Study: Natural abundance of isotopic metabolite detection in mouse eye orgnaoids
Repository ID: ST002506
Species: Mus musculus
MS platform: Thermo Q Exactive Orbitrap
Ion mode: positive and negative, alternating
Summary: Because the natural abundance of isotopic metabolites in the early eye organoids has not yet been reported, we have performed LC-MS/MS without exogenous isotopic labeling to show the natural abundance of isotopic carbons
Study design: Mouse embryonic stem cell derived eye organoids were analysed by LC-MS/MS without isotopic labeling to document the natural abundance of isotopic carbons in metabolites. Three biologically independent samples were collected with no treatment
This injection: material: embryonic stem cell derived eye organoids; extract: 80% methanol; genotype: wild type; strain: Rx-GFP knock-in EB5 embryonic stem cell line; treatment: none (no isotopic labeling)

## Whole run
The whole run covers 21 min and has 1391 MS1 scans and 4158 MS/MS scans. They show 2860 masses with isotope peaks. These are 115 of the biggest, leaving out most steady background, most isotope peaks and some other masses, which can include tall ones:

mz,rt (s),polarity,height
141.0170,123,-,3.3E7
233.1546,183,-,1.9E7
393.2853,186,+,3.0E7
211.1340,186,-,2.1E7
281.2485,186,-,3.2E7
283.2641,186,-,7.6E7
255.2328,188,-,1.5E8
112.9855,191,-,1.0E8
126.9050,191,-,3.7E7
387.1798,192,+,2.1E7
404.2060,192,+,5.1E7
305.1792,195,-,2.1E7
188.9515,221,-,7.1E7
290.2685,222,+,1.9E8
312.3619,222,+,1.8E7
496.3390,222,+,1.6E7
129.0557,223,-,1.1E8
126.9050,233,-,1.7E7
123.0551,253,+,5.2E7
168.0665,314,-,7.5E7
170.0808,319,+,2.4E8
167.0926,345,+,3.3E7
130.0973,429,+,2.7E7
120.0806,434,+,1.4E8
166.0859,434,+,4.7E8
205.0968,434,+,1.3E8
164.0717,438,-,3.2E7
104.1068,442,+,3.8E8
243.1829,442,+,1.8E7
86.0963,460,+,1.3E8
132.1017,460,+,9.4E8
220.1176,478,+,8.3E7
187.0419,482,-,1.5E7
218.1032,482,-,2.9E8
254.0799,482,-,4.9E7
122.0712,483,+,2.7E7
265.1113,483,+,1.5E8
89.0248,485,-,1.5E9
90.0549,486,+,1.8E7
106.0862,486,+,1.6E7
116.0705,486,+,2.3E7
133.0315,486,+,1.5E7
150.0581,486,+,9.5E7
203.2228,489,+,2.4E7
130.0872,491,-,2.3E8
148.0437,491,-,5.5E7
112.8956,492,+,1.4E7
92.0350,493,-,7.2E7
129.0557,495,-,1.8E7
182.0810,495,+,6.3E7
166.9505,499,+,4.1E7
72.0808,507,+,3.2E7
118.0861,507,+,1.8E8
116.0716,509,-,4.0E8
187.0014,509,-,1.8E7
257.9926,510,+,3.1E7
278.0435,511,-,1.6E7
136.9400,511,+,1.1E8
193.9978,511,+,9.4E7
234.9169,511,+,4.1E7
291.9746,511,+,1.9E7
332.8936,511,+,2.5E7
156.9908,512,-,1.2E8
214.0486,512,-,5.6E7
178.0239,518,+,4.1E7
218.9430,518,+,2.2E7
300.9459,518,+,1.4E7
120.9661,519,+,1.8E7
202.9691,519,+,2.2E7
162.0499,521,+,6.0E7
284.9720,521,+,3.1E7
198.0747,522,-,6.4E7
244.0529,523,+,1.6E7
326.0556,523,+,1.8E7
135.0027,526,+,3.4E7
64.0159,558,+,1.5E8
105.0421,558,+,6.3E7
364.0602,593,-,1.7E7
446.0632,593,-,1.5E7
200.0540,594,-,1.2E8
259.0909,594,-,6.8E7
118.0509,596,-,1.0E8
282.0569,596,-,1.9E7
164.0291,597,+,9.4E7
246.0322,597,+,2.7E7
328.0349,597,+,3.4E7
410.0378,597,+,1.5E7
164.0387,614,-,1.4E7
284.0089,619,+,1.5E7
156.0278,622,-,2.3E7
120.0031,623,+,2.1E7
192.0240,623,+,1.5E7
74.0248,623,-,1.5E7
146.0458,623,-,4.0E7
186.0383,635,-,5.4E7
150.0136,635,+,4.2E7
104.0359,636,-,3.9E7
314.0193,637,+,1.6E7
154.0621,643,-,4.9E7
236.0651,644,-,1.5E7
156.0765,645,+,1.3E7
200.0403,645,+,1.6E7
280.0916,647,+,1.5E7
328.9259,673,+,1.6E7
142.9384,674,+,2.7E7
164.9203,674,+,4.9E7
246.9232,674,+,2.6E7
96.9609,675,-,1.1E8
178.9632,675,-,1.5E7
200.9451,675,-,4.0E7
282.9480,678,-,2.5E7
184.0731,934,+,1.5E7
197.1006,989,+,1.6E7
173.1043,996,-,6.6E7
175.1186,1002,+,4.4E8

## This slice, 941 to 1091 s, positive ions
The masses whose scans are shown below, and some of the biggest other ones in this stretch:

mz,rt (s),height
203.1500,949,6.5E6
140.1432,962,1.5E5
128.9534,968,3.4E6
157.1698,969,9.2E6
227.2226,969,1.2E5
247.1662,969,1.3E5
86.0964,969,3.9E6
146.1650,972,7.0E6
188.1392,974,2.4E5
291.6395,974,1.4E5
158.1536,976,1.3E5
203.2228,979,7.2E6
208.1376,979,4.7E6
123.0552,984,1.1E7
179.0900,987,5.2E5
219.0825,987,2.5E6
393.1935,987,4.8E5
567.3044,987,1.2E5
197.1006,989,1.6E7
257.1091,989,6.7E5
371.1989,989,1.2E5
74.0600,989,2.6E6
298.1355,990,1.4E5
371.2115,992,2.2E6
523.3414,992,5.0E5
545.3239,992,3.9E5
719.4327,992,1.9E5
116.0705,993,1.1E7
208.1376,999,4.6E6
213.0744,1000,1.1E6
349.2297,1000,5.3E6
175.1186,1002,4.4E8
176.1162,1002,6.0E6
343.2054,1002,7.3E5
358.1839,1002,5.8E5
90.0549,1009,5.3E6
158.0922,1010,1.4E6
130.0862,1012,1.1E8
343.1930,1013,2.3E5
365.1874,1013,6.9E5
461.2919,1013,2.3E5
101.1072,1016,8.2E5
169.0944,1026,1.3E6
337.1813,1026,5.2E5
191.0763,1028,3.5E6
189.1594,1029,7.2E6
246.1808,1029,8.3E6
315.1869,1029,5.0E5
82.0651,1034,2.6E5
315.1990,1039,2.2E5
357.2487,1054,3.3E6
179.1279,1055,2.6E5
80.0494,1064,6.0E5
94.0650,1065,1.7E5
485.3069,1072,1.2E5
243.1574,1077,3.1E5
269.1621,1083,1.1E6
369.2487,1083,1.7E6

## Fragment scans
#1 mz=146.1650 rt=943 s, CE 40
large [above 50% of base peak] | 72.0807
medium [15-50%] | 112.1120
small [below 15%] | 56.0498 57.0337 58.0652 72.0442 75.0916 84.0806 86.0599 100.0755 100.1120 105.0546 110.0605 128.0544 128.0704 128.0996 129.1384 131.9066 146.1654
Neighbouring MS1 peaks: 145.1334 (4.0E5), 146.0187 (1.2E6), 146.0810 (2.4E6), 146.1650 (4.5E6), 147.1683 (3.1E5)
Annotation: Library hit: spermidine; C7H19N3; [M+H]+; NCCCCNCCCN. Belongs to Organonitrogen compounds.
Annotated peaks: m/z 58.0652 C3H8N+; m/z 72.0807 C4H10N+ from *CCCCN; m/z 75.0916 C3H11N2+; m/z 129.1384 C7H17N2+; m/z 146.1654 precursor

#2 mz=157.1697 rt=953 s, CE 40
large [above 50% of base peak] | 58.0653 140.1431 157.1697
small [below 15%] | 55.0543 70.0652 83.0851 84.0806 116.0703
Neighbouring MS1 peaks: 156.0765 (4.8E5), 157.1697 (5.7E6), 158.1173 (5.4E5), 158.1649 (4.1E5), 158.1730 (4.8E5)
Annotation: Neutral formula C9H20N2 ([M+H]+); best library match 4-Amino-2,2,6,6-tetramethylpyridine, SMILES CC1(C)CC(N)CC(C)(C)N1. Compound class: Piperidines.
Annotated peaks: m/z 55.0543 C4H7+; m/z 58.0653 C3H8N+; m/z 83.0851 C6H11+; m/z 84.0806 C5H10N+ tetrahydropyridinium (piperidine type); m/z 140.1431 C9H18N+; m/z 157.1697 precursor

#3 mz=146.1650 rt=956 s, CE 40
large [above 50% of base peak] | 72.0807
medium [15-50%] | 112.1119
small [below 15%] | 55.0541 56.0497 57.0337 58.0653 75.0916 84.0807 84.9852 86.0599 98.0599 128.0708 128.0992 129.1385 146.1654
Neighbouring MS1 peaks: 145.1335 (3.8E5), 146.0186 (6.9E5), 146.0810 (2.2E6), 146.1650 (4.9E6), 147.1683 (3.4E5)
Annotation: spermidine, C7H19N3, [M+H]+, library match (level 2). SMILES NCCCCNCCCN.
Annotated peaks: m/z 58.0653 C3H8N+; m/z 72.0807 C4H10N+ from *CCCCN; m/z 75.0916 C3H11N2+; m/z 129.1385 C7H17N2+; m/z 146.1654 precursor

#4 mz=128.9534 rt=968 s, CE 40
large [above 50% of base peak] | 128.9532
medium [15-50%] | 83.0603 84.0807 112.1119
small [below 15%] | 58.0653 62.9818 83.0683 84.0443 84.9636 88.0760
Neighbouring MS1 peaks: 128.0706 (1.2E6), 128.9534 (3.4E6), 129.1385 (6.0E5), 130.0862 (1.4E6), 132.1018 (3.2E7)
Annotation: Losses from the precursor: CO2 to 84.9636.

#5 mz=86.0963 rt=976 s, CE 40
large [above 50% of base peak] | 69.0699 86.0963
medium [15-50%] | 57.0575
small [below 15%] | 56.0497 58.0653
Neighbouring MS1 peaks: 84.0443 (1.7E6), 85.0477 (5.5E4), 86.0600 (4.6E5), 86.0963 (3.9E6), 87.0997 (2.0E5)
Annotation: C5H12N+; most likely C5H11N as [M+H]+. No structure assigned. Estimated probability 0.82.
Annotated peaks: m/z 56.0497 C3H6N+; m/z 58.0653 C3H8N+; m/z 69.0699 C5H9+; m/z 86.0963 precursor

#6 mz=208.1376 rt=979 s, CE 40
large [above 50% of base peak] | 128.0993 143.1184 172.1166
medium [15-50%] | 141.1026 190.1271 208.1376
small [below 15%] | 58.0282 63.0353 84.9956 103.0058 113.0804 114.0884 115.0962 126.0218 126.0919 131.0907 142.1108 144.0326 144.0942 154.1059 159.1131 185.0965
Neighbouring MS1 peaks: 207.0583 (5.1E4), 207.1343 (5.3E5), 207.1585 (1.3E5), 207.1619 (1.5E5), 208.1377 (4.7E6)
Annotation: Losses from the precursor: H2O to 190.1271, 2 H2O to 172.1166, 3 H2O to 154.1059.

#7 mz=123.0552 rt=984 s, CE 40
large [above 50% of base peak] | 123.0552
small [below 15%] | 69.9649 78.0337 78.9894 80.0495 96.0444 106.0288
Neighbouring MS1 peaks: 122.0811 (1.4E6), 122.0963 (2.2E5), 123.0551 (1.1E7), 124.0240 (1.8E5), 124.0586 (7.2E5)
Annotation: Tentatively Nicotinamide, NC(=O)c1cccnc1 (C6H6N2O, [M+H]+). Estimated probability 0.61. Likely class: Pyridines and derivatives.
Annotated peaks: m/z 78.0337 C5H4N+; m/z 80.0495 C5H6N+; m/z 96.0444 C5H6NO+; m/z 106.0288 C6H4NO+; m/z 123.0552 precursor
Structure candidates for C6H6N2O [M+H]+, most likely first: Nicotinamide, NC(=O)c1cccnc1, p=61%; something else, p=39%

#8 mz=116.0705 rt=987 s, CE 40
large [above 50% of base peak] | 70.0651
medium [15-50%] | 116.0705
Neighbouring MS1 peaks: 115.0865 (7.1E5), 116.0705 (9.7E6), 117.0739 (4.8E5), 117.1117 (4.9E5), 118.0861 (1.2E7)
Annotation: Composition C5H10NO2+; not identified further. Possibly formed in the source. Estimated probability 0.98.
Annotated peaks: m/z 70.0651 C4H8N+; m/z 116.0705 precursor

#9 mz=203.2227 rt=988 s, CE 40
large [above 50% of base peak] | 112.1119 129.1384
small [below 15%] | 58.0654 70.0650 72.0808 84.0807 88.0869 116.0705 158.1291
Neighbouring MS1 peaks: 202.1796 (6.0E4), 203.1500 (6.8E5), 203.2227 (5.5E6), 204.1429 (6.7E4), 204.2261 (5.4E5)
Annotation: C10H26N4, seen as [M+H]+. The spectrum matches Spermine, NCCCNCCCCNCCCN (MSI level 2). Belongs to Organic nitrogen compounds > Organonitrogen compounds.
Annotated peaks: m/z 58.0654 C3H8N+; m/z 70.0650 C4H8N+; m/z 72.0808 C4H10N+; m/z 84.0807 C5H10N+; m/z 129.1384 C7H17N2+ from *CCCCNCCCN

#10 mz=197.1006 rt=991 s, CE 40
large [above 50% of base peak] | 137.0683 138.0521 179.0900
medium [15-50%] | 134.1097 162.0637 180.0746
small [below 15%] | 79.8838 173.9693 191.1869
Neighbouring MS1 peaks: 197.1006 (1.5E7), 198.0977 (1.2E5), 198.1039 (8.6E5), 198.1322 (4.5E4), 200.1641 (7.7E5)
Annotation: Level 2: Arginine | C6H14N4O2 | [M+Na]+ | N=C(N)NCCCC(N)C(=O)O. Belongs to Organic acids and derivatives > Carboxylic acids and derivatives.
Annotated peaks: m/z 137.0683 C5H10N2NaO+; m/z 138.0521 C5H9NNaO2+; m/z 179.0900 C6H12N4NaO+; m/z 180.0746 C6H11N3NaO2+

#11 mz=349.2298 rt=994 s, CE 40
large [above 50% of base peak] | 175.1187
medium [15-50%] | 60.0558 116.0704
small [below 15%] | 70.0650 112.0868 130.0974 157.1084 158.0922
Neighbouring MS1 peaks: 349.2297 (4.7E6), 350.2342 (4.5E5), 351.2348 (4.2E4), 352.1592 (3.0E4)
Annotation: Composition C12H29N8O4+; not identified further. Estimated probability 0.99. Likely class: Carboxylic acids and derivatives.
Annotated peaks: m/z 70.0650 C4H8N+; m/z 116.0704 C5H10NO2+; m/z 130.0974 C5H12N3O+; m/z 158.0922 C6H12N3O2+; m/z 175.1187 C6H15N4O2+

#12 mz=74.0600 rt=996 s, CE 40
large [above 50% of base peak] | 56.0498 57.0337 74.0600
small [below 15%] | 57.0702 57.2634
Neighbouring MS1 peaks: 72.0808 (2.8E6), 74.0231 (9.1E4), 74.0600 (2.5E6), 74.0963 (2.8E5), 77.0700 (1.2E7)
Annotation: C3H8NO+; most likely C3H7NO as [M+H]+. No structure assigned. Estimated probability 0.92.
Annotated peaks: m/z 56.0498 C3H6N+; m/z 57.0337 C3H5O+; m/z 74.0600 precursor
Structure candidates for C3H7NO [M+H]+, most likely first: Aminoacetone, CC(=O)CN, p=32%; something else, p=68%

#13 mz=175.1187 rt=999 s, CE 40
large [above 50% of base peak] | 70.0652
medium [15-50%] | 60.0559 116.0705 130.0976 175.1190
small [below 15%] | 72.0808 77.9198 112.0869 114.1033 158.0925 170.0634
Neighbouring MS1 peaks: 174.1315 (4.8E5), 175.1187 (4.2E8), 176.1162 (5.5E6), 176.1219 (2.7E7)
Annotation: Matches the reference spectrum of Arginine. Formula C6H14N4O2, ion [M+H]+, structure N=C(N)NCCCC(N)C(=O)O. (Carboxylic acids and derivatives).
Annotated peaks: m/z 70.0652 C4H8N+; m/z 72.0808 C4H10N+; m/z 112.0869 C5H10N3+; m/z 116.0705 C5H10NO2+ from *CCCC(N)C(=O)O; m/z 130.0976 C5H12N3O+; m/z 158.0925 C6H12N3O2+; m/z 175.1190 precursor

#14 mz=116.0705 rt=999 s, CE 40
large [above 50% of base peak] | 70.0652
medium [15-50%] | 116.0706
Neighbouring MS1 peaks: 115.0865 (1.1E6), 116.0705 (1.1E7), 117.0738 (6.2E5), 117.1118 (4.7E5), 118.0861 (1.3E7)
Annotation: Composition C5H10NO2+; not identified further. Possibly formed in the source. Estimated probability 0.98.
Annotated peaks: m/z 70.0652 C4H8N+; m/z 116.0706 precursor

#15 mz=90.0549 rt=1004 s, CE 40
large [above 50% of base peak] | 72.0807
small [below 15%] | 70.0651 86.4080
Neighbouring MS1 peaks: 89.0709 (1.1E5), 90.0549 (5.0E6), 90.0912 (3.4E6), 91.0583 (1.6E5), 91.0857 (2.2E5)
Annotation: Composition C3H8NO2+; not identified further. Much of the strong signal is not assigned to this ion.

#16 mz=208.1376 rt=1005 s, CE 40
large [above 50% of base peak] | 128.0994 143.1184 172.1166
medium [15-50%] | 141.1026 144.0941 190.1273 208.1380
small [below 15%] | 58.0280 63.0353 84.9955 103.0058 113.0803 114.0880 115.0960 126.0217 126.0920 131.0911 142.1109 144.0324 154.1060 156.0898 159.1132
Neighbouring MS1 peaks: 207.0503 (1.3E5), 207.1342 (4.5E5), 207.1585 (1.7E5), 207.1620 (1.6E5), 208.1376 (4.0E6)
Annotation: Losses from the precursor: H2O to 190.1273, 2 H2O to 172.1166, 3 H2O to 154.1060.

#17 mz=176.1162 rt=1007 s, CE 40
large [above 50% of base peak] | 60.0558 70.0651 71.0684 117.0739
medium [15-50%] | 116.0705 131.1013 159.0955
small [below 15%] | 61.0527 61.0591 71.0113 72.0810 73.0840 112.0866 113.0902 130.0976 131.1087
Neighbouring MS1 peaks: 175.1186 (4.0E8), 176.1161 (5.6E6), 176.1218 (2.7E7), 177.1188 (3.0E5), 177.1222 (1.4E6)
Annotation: By mass alone: 130.0976 C5H12N3O+, 116.0705 C5H10NO2+, 70.0651 C4H8N+. Possible markers: 70.0651 (proline immonium). The spectrum may be mixed.

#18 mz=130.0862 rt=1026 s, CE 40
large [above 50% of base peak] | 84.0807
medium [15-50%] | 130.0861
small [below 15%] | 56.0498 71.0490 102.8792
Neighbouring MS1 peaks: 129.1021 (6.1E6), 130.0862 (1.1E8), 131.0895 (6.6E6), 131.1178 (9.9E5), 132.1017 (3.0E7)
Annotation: C6H12NO2+; most likely C6H11NO2 as [M+H]+. No structure assigned. Estimated probability 0.80. Likely class: Carboxylic acids and derivatives.
Annotated peaks: m/z 84.0807 C5H10N+; m/z 130.0861 precursor
Structure candidates for C6H11NO2 [M+H]+, most likely first: Pipecolic acid, O=C(O)C1CCCCN1, p=27%; something else, p=73%

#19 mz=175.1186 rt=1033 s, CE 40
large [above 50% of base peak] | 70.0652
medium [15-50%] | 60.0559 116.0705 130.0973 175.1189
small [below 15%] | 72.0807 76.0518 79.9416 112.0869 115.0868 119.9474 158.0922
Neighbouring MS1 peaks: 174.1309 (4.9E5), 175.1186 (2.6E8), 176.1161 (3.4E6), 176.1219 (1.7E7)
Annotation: [M+H]+, C6H14N4O2, N=C(N)NCCCC(N)C(=O)O, Arginine [level 2].
Annotated peaks: m/z 70.0652 C4H8N+; m/z 72.0807 C4H10N+; m/z 112.0869 C5H10N3+; m/z 115.0868 C5H11N2O+; m/z 116.0705 C5H10NO2+ from *CCCC(N)C(=O)O; m/z 130.0973 C5H12N3O+; m/z 158.0922 C6H12N3O2+; m/z 175.1189 precursor

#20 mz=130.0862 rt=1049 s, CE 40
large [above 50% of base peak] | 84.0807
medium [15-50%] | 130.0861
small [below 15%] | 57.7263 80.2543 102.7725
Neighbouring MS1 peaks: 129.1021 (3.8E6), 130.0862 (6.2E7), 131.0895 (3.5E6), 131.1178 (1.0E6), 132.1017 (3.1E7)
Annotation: C6H12NO2+; most likely C6H11NO2 as [M+H]+. No structure assigned. A better scan would help confirm this. Estimated probability 0.71.
Annotated peaks: m/z 84.0807 C5H10N+; m/z 130.0861 precursor
Structure candidates for C6H11NO2 [M+H]+, most likely first: cycloleucine, NC1(C(=O)O)CCCC1, p=10%; something else, p=90%

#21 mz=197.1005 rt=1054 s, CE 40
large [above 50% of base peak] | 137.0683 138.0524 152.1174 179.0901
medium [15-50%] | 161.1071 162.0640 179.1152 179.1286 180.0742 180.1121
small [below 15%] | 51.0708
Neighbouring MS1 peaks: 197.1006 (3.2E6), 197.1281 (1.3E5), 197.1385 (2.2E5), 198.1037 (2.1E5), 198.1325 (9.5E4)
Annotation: [M+Na]+ of C6H14N4O2; a weak lead is Arginine, NC(N)=NCCCC(N)C(=O)O or something close to it. Estimated probability 0.67. Likely class: Carboxylic acids and derivatives.
Annotated peaks: m/z 137.0683 C5H10N2NaO+; m/z 138.0524 C5H9NNaO2+; m/z 179.0901 C6H12N4NaO+; m/z 180.0742 C6H11N3NaO2+
Structure candidates for C6H14N4O2 [M+Na]+, most likely first: Arginine, NC(N)=NCCCC(N)C(=O)O, p=26%; something else, p=74%

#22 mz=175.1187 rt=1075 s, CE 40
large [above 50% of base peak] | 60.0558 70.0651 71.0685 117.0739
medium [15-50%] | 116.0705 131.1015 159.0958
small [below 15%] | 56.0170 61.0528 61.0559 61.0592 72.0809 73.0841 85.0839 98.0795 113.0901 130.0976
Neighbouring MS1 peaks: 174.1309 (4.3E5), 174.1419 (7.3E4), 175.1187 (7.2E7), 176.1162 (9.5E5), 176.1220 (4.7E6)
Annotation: Composition C6H15N4O2+; not identified further. Much of the strong signal is not assigned to this ion.

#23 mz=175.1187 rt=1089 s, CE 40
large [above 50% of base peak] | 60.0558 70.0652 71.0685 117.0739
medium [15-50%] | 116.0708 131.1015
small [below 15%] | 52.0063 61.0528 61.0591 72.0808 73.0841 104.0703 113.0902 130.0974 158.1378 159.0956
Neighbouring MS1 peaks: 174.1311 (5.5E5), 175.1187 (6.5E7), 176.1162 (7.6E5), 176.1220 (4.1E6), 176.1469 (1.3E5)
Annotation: Composition C6H15N4O2+; not identified further. Much of the strong signal is not assigned to this ion.

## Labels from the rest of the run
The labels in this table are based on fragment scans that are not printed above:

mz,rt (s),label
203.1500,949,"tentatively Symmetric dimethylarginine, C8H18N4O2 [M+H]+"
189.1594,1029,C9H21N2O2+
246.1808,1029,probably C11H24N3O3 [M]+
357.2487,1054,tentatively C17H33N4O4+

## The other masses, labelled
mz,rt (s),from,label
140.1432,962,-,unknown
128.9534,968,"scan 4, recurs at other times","unknown (perhaps background, or a peak's tail)"
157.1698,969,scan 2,"putatively 4-Amino-2,2,6,6-tetramethylpyridine, C9H20N2 [M+H]+, usually a lab contaminant"
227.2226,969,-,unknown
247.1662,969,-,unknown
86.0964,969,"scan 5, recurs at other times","probably C5H11N [M+H]+ (perhaps background, or a peak's tail)"
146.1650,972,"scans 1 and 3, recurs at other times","putatively spermidine, C7H19N3 [M+H]+ (perhaps background, or a peak's tail)"
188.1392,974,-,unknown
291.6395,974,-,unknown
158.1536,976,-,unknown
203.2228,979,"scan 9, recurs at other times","putatively Spermine, C10H26N4 [M+H]+ (perhaps background, or a peak's tail)"
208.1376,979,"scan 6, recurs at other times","unknown (perhaps background, or a peak's tail)"
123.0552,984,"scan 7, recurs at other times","tentatively Nicotinamide, C6H6N2O [M+H]+ (perhaps background, or a peak's tail)"
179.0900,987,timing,probably an in-source fragment of the molecule that gives 197.1006 (putatively Arginine)
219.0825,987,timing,probably [M+2Na-H]+ of the molecule that gives 197.1006 (putatively Arginine)
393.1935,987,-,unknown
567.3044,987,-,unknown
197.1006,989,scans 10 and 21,"putatively Arginine, C6H14N4O2 [M+Na]+"
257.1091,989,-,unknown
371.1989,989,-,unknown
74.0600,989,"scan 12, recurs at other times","probably C3H7NO [M+H]+ (perhaps background, or a peak's tail)"
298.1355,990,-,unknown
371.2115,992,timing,probably [2M+Na]+ of the molecule that gives 197.1006 (putatively Arginine)
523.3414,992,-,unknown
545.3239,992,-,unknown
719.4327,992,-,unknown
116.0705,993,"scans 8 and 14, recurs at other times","probably C5H10NO2+ (perhaps background, or a peak's tail)"
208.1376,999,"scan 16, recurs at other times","unknown (perhaps background, or a peak's tail)"
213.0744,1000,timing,probably [M+K]+ of the molecule that gives 175.1186 (putatively Arginine)
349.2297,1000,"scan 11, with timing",probably [2M+H]+ of the molecule that gives 175.1186 (putatively Arginine)
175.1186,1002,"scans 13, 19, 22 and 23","putatively Arginine, C6H14N4O2 [M+H]+"
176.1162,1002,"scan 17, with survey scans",probably an isotope peak of 175.1186
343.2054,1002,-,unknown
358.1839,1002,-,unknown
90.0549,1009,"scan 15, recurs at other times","probably C3H8NO2+ (the spectrum may be mixed) (perhaps background, or a peak's tail)"
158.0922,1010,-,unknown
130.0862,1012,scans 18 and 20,probably C6H11NO2 [M+H]+
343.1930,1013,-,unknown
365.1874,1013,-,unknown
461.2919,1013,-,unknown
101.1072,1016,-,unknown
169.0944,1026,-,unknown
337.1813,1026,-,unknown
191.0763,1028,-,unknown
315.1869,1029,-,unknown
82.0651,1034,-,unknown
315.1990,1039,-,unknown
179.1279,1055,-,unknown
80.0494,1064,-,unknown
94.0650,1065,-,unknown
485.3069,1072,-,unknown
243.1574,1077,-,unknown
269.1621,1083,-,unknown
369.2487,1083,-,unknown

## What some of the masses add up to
- At 989 s, 4 masses probably come from one molecule, putatively Arginine (C6H14N4O2): 197.1006 [M+Na]+, 219.0825 [M+2Na-H]+, 371.2115 [2M+Na]+ and 179.0900 fragment.
- At 1002 s, 3 masses probably come from one molecule, putatively Arginine (C6H14N4O2): 175.1186 [M+H]+, 213.0744 [M+K]+ and 349.2297 [2M+H]+.